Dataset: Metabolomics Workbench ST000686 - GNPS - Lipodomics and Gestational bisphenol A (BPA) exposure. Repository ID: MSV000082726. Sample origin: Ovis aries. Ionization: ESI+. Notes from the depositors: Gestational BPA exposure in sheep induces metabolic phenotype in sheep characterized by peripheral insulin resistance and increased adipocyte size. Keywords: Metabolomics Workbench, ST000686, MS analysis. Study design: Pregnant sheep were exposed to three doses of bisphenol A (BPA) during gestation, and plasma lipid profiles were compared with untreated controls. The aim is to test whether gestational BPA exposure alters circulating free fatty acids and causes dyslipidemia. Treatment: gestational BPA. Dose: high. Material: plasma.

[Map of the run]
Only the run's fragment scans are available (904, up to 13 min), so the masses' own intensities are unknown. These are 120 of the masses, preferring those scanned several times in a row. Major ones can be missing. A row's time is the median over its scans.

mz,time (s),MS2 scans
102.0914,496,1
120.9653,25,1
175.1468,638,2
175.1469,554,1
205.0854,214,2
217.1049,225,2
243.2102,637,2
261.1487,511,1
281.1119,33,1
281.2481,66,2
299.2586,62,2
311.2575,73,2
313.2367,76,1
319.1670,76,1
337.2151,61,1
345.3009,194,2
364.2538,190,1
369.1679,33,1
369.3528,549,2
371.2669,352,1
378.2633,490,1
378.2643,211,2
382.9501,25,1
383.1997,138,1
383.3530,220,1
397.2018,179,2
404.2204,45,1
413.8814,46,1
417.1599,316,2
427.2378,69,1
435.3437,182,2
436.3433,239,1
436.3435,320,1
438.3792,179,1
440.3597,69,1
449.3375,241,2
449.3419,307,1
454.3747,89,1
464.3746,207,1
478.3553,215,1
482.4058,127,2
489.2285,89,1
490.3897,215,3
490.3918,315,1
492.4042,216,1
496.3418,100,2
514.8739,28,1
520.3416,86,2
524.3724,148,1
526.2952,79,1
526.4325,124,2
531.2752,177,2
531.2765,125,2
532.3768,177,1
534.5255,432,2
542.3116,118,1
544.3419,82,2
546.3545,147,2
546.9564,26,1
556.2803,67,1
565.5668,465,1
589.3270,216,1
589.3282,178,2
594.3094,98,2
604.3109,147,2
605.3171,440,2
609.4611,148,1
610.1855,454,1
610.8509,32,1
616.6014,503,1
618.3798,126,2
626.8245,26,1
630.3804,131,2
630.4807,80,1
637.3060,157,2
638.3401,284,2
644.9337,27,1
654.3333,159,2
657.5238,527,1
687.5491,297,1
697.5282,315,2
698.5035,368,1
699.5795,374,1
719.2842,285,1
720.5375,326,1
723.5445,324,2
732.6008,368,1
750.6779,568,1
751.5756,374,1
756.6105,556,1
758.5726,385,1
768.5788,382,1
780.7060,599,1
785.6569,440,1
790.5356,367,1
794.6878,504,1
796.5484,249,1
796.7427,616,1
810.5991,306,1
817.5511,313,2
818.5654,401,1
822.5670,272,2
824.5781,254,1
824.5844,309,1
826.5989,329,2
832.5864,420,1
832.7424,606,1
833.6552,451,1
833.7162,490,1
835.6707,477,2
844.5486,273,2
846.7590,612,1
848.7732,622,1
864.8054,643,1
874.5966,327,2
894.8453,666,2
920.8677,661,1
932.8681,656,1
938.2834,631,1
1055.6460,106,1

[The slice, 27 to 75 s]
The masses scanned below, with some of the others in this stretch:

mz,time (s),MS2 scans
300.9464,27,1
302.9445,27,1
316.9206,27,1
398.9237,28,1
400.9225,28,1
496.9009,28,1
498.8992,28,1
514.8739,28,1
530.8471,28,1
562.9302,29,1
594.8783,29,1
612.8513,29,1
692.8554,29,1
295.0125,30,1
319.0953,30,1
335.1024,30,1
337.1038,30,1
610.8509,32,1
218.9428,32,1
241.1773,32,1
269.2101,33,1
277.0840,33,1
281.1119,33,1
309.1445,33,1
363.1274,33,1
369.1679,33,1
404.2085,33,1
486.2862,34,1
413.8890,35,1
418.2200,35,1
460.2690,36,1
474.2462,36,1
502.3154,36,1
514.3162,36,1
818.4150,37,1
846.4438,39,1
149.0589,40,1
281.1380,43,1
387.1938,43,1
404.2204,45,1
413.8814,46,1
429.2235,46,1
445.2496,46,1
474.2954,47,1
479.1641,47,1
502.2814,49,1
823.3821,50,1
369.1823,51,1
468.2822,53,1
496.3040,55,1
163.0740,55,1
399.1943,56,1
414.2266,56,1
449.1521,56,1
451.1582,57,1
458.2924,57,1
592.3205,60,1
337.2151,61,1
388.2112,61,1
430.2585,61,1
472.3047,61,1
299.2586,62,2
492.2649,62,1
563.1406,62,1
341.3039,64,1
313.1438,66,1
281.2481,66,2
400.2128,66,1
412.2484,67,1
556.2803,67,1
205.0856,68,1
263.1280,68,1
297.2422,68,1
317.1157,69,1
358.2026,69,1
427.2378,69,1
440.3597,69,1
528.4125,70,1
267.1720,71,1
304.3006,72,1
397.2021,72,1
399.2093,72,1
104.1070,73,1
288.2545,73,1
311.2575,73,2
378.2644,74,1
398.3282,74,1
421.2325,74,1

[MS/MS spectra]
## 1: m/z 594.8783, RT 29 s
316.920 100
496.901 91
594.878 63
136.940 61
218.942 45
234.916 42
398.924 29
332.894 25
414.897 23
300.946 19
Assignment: Likely inorganic or metal-containing ion. (p = 0.80)

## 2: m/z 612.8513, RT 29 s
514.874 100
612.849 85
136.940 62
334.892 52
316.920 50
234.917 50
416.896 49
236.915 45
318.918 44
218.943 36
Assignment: Likely inorganic or metal-containing ion. (p = 0.80)

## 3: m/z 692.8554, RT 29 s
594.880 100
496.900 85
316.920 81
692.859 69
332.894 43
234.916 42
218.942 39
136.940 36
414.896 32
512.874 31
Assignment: Likely inorganic or metal-containing ion. (p = 0.80)

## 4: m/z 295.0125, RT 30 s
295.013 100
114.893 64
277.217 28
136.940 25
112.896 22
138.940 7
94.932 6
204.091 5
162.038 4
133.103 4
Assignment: Likely inorganic or metal-containing ion. (p = 0.80)

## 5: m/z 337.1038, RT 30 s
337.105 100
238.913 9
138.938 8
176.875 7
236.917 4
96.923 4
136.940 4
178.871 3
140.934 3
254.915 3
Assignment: Tentative composition C18H18NaO5+. This ion alone may not settle the call.

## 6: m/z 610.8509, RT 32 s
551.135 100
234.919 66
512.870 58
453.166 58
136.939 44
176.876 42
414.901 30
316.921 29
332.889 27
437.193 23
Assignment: Likely inorganic or metal-containing ion. A better scan would help confirm this. (p = 0.77)

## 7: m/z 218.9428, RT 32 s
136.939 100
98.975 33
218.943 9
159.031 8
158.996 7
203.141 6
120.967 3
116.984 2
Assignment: Likely inorganic or metal-containing ion. (p = 0.80)

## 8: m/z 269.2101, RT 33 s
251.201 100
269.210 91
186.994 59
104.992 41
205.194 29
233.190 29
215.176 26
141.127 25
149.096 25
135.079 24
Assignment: Tentative composition C16H29O3+. A better scan would help confirm this.

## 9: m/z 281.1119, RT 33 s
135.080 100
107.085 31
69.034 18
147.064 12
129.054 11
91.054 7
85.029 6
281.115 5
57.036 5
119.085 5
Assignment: C13H17N2O5+; most likely C13H16N2O5 as [M+H]+. No structure assigned. (p = 0.74).
Peaks: 69.034 C4H5O+; 85.029 C4H5O2+; 91.054 C7H7+; 107.085 C8H11+; 119.085 C9H11+; 129.054 C6H9O3+; 135.080 C9H11O+; 147.064 C6H11O4+; 281.115 C13H17N2O5+ precursor

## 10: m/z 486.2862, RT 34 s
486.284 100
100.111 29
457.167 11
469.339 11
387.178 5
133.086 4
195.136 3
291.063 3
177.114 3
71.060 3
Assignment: Low-mass fragments fit 100.111 C6H14N+, 71.060 C3H7N2+.

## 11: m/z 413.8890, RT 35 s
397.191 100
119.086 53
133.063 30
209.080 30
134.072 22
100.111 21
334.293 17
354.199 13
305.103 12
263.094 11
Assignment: Low-mass fragments fit 119.086 C9H11+, 100.111 C6H14N+.

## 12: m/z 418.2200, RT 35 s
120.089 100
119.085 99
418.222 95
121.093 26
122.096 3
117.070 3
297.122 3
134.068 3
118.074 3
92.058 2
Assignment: Tentative formulas, best first: C18H32N3O8+ 0.39. Low-mass fragments fit 119.085 C9H11+.

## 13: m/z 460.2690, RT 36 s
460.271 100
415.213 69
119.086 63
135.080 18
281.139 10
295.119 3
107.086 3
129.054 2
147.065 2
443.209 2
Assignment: Tentative composition C26H38NO6+. (p = 0.59).
Peaks: 119.086 C9H11+; 135.080 C9H11O+; 281.139 C15H21O5+; 295.119 C15H19O6+; 415.213 C24H31O6+ (C2H7N lost); 460.271 C26H38NO6+ precursor

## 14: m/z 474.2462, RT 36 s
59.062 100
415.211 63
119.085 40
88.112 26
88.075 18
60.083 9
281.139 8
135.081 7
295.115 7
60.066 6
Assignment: Low-mass fragments fit 88.112 C5H14N+, 88.075 C4H10NO+.

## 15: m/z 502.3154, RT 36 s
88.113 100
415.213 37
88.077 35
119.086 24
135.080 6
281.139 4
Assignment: Tentative formulas, best first: C29H44NO6+ 0.17. Low-mass fragments fit 119.086 C9H11+, 88.113 C5H14N+, 88.077 C4H10NO+.

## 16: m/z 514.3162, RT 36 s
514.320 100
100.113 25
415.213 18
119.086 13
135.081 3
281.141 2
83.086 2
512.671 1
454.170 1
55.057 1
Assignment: Tentative formulas, best first: C30H44NO6+ 0.15. Low-mass fragments fit 119.086 C9H11+, 100.113 C6H14N+, 83.086 C6H11+.

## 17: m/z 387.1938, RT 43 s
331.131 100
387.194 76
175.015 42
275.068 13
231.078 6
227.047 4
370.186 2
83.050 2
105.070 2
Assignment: Tentative composition C21H27N2O5+. A better scan would help confirm this. (p = 0.71).
Peaks: 231.078 C12H11N2O3+; 275.068 C13H11N2O5+; 331.131 C17H19N2O5+ (C4H8 lost); 387.194 C21H27N2O5+ precursor

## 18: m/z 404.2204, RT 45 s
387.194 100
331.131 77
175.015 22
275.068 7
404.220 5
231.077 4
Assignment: Likely metal adduct ion. (p = 0.57)

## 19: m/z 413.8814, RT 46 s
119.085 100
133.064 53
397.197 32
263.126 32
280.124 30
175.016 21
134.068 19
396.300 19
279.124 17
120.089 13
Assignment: Low-mass fragments fit 119.085 C9H11+.

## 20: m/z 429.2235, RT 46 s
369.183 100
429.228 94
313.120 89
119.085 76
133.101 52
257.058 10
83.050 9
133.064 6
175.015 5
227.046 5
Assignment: C25H33O6+; most likely C25H32O6 as [M+H]+. No structure assigned. (p = 0.72).
Ranked candidates for C25H32O6 [M+H]+: Cc1ccc(C2OC3COC(c4ccc(C(C)C)cc4)OC3C(C(O)CO)O2)cc1C (12%); Cc1ccc(C2OCC3OC(c4ccc(C(C)C)cc4)OC(C(O)CO)C3O2)cc1C (6%); none of these (82%)
Peaks: 83.050 C5H7O+; 119.085 C9H11+; 133.064 C9H9O+; 133.101 C10H13+; 313.120 C22H17O2+; 429.228 C25H33O6+ precursor

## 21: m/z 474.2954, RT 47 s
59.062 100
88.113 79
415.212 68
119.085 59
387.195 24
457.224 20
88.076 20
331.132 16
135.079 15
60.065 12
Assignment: Low-mass fragments fit 119.085 C9H11+, 88.113 C5H14N+, 88.076 C4H10NO+.

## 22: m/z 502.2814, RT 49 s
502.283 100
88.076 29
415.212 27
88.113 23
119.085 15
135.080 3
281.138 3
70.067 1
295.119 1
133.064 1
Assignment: Tentative formulas, best first: C28H40NO7+ 0.34. Low-mass fragments fit 119.085 C9H11+, 88.113 C5H14N+, 88.076 C4H10NO+.

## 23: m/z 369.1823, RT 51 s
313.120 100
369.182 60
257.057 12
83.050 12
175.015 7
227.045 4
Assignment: Tentative composition C21H25N2O4+. (p = 0.73).
Peaks: 83.050 C5H7O+; 227.045 C12H7N2O3+; 257.057 C13H9N2O4+; 313.120 C17H17N2O4+ (C4H8 lost); 369.182 C21H25N2O4+ precursor

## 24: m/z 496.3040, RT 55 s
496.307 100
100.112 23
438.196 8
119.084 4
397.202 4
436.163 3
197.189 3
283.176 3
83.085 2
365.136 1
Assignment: Low-mass fragments fit 100.112 C6H14N+, 83.085 C6H11+.

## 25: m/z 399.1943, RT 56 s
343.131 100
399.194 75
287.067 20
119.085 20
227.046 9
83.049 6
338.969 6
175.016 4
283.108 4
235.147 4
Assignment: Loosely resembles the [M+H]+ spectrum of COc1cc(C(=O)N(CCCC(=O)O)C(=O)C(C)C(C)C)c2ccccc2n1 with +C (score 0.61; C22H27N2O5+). Tentative formulas, best first: C22H27N2O5+ 0.14. Mass differences fit C4H8 to 343.131.

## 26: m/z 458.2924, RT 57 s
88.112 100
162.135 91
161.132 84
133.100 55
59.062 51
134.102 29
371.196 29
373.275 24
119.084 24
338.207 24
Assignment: Low-mass fragments fit 88.112 C5H14N+, 59.062 C2H7N2+.

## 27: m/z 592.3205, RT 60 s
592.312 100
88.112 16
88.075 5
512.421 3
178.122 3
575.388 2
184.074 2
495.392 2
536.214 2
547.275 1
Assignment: Low-mass fragments fit 88.112 C5H14N+, 88.075 C4H10NO+.

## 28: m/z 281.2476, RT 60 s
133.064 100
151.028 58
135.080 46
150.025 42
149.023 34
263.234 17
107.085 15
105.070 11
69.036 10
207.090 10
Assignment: Tentative composition C18H33O2+. This ion alone may not settle the call.

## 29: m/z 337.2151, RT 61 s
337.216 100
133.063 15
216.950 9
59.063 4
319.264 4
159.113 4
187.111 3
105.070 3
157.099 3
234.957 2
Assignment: Tentative composition C18H34KO3+. This ion alone may not settle the call.

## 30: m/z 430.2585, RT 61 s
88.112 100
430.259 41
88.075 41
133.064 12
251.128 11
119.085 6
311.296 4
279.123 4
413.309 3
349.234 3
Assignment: Low-mass fragments fit 119.085 C9H11+, 88.112 C5H14N+, 88.075 C4H10NO+.

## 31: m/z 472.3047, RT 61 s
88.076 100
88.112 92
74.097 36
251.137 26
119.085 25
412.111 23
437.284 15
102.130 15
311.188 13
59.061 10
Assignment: Low-mass fragments fit 119.085 C9H11+, 88.112 C5H14N+, 88.076 C4H10NO+, 74.097 C4H12N+, 59.061 C2H7N2+.

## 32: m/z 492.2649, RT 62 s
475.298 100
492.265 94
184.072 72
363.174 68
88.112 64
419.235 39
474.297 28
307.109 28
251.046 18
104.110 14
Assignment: Low-mass fragments fit 88.112 C5H14N+.

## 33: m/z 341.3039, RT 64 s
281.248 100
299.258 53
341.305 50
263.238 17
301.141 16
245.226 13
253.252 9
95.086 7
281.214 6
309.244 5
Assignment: C21H41O3+; most likely C21H40O3 as [M+H]+. No structure assigned. (p = 0.74).
Peaks: 95.086 C7H11+; 245.226 C18H29+; 253.252 C17H33O+ (C4H8O2 lost); 263.238 C18H31O+; 281.248 C18H33O2+ (C3H8O lost); 299.258 C18H35O3+ (C3H6 lost); 341.305 C21H41O3+ precursor

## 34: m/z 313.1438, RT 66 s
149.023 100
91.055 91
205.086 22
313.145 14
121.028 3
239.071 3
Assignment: Likely Benzyl butyl phthalate, CCCCOC(=O)c1ccccc1C(=O)OCc1ccccc1 or a close isomer (C19H20O4, [M+H]+). (p = 0.81).
Ranked candidates for C19H20O4 [M+H]+: Benzyl butyl phthalate, CCCCOC(=O)c1ccccc1C(=O)OCc1ccccc1 (48%); none of these (52%)
Peaks: 91.055 C7H7+; 149.023 C8H5O3+; 205.086 C12H13O3+; 313.145 C19H21O4+ precursor

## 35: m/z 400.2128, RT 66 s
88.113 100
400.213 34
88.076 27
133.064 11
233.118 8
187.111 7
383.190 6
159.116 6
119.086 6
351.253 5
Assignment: Tentative composition C23H30NO5+. A better scan would help confirm this. (p = 0.65).
Peaks: 119.086 C9H11+; 133.064 C9H9O+; 159.116 C12H15+; 187.111 C13H15O+; 233.118 C14H17O3+; 400.213 C23H30NO5+ precursor

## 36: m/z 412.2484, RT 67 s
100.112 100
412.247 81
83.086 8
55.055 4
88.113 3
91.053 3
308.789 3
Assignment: Tentative formulas, best first: C25H34NO4+ 0.59. The first would be C25H33NO4 as [M+H]+. Assuming C25H34NO4+: fragment formulas: 100.112 C6H14N+, 83.086 C6H11+.

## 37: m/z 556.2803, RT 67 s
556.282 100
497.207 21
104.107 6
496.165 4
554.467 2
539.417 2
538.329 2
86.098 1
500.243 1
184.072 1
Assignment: Mass differences fit C3H9N to 497.207. Low-mass fragments fit 104.107 C5H14NO+, 86.098 C5H12N+.

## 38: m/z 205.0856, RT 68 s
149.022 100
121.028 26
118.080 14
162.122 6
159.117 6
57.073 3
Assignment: Likely Monobutyl phthalate, CCCCOC(=O)c1ccccc1C(=O)O or a close isomer (C12H14O4, [M+H-H2O]+). (p = 0.85). Likely class: Benzene and substituted derivatives.
Ranked candidates for C12H14O4 [M+H-H2O]+: Monobutyl phthalate, CCCCOC(=O)c1ccccc1C(=O)O (44%); none of these (56%)
Peaks: 121.028 C7H5O2+ (C5H8O lost); 149.022 C8H5O3+ (C4H8 lost)

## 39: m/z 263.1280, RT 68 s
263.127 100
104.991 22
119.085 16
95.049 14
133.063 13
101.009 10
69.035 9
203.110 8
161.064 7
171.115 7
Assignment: Ion formula C15H19O4+; adduct and structure open. A better scan would help confirm this.

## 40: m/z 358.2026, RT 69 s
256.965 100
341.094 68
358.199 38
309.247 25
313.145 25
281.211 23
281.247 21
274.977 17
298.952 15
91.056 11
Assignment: Mass differences fit C2H7N to 313.145.

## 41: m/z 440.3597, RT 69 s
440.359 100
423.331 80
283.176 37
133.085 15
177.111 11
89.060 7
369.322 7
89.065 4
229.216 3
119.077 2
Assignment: [M+NH4]+ of C22H46O7; a weak lead is CCCCCCCCCCOCCOCCOCCOCCOCCOCCO or something close to it. (p = 0.59). Likely class: Organooxygen compounds.
Peaks: 89.060 C4H9O2+; 133.085 C6H13O3+; 177.111 C8H17O4+; 229.216 C14H29O2+; 283.176 C12H27O7+; 423.331 C22H47O7+ (NH3 lost); 440.359 C22H50NO7+ precursor

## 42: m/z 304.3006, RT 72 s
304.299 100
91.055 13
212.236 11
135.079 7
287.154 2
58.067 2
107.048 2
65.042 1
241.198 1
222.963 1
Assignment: Benzododecinium, CCCCCCCCCCCC[N+](C)(C)Cc1ccccc1 or a close isomer (C21H38N, [M]+). A better scan would help confirm this. (p = 0.90).
Peaks: 58.067 C3H8N+; 91.055 C7H7+; 212.236 C14H30N+ (C7H8 lost); 304.299 C21H38N+ precursor

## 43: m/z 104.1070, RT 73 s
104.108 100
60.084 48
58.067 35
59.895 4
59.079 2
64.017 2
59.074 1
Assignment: Ion formula C5H14NO+; adduct and structure open. A better scan would help confirm this.

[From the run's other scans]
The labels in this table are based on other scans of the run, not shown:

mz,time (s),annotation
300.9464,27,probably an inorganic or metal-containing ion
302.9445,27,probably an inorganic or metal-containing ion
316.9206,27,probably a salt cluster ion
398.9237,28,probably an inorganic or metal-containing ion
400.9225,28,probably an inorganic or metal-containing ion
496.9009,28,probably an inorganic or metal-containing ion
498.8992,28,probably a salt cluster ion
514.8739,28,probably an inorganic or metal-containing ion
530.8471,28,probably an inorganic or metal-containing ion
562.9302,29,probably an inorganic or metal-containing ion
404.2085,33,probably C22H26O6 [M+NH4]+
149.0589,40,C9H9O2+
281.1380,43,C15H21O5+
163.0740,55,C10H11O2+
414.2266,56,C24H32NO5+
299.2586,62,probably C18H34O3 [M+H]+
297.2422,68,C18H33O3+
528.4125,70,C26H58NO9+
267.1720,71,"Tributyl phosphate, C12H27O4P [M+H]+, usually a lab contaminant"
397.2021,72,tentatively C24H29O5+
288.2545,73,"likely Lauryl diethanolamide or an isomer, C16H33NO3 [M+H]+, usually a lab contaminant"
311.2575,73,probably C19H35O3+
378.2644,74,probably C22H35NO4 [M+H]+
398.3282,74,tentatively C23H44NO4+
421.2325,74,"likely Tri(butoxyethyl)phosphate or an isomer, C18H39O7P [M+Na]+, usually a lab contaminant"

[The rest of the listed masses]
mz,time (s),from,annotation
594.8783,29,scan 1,probably an inorganic or metal-containing ion
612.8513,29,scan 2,probably an inorganic or metal-containing ion
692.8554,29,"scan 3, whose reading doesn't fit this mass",unassigned
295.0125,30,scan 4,probably an inorganic or metal-containing ion
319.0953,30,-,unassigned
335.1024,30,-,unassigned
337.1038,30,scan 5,tentatively C18H18NaO5+
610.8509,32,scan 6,probably an inorganic or metal-containing ion
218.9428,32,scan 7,probably an inorganic or metal-containing ion
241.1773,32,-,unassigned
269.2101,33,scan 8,tentatively C16H29O3+
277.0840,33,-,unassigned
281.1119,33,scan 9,probably C13H16N2O5 [M+H]+
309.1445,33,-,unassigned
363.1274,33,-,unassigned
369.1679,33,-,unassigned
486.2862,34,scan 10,unassigned
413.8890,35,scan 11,unassigned
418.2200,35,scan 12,unassigned
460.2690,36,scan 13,tentatively C26H38NO6+
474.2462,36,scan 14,unassigned
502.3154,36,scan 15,unassigned
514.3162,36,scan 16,unassigned
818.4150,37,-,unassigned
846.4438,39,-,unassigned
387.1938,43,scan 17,tentatively C21H27N2O5+
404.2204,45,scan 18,probably a metal adduct ion
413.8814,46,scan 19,unassigned
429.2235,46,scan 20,probably C25H32O6 [M+H]+
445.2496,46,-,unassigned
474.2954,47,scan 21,unassigned
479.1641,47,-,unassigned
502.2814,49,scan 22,unassigned
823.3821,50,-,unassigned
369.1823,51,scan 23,tentatively C21H25N2O4+
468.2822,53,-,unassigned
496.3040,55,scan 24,unassigned
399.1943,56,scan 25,unassigned
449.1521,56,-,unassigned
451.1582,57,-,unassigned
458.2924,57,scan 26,unassigned
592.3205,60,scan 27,unassigned
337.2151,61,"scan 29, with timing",probably [M+K]+ of the molecule that gives 299.2586 (C18H34O3)
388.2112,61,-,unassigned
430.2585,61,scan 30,unassigned
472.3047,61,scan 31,unassigned
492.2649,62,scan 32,unassigned
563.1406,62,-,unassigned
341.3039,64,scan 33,probably C21H40O3 [M+H]+
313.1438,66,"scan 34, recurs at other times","likely Benzyl butyl phthalate or an isomer, C19H20O4 [M+H]+, usually a lab contaminant (perhaps background, or a peak's tail)"
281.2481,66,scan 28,tentatively C18H33O2+
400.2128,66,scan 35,tentatively C23H30NO5+
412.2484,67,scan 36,unassigned
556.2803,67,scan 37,unassigned
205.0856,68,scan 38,"likely Monobutyl phthalate or an isomer, C12H14O4 [M+H-H2O]+, usually a lab contaminant"
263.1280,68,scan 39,probably C15H19O4+
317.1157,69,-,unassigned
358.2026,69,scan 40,unassigned
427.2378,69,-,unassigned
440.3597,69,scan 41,"tentatively CCCCCCCCCCOCCOCCOCCOCCOCCOCCO or an isomer, C22H46O7 [M+NH4]+, usually a lab contaminant"
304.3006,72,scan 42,"likely Benzododecinium or an isomer, C21H38N [M]+, usually a lab contaminant"
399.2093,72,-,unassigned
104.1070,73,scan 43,probably C5H14NO+

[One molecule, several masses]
- At 62 s, 2 masses probably come from one molecule, C18H34O3: 299.2586 [M+H]+ and 337.2151 [M+K]+.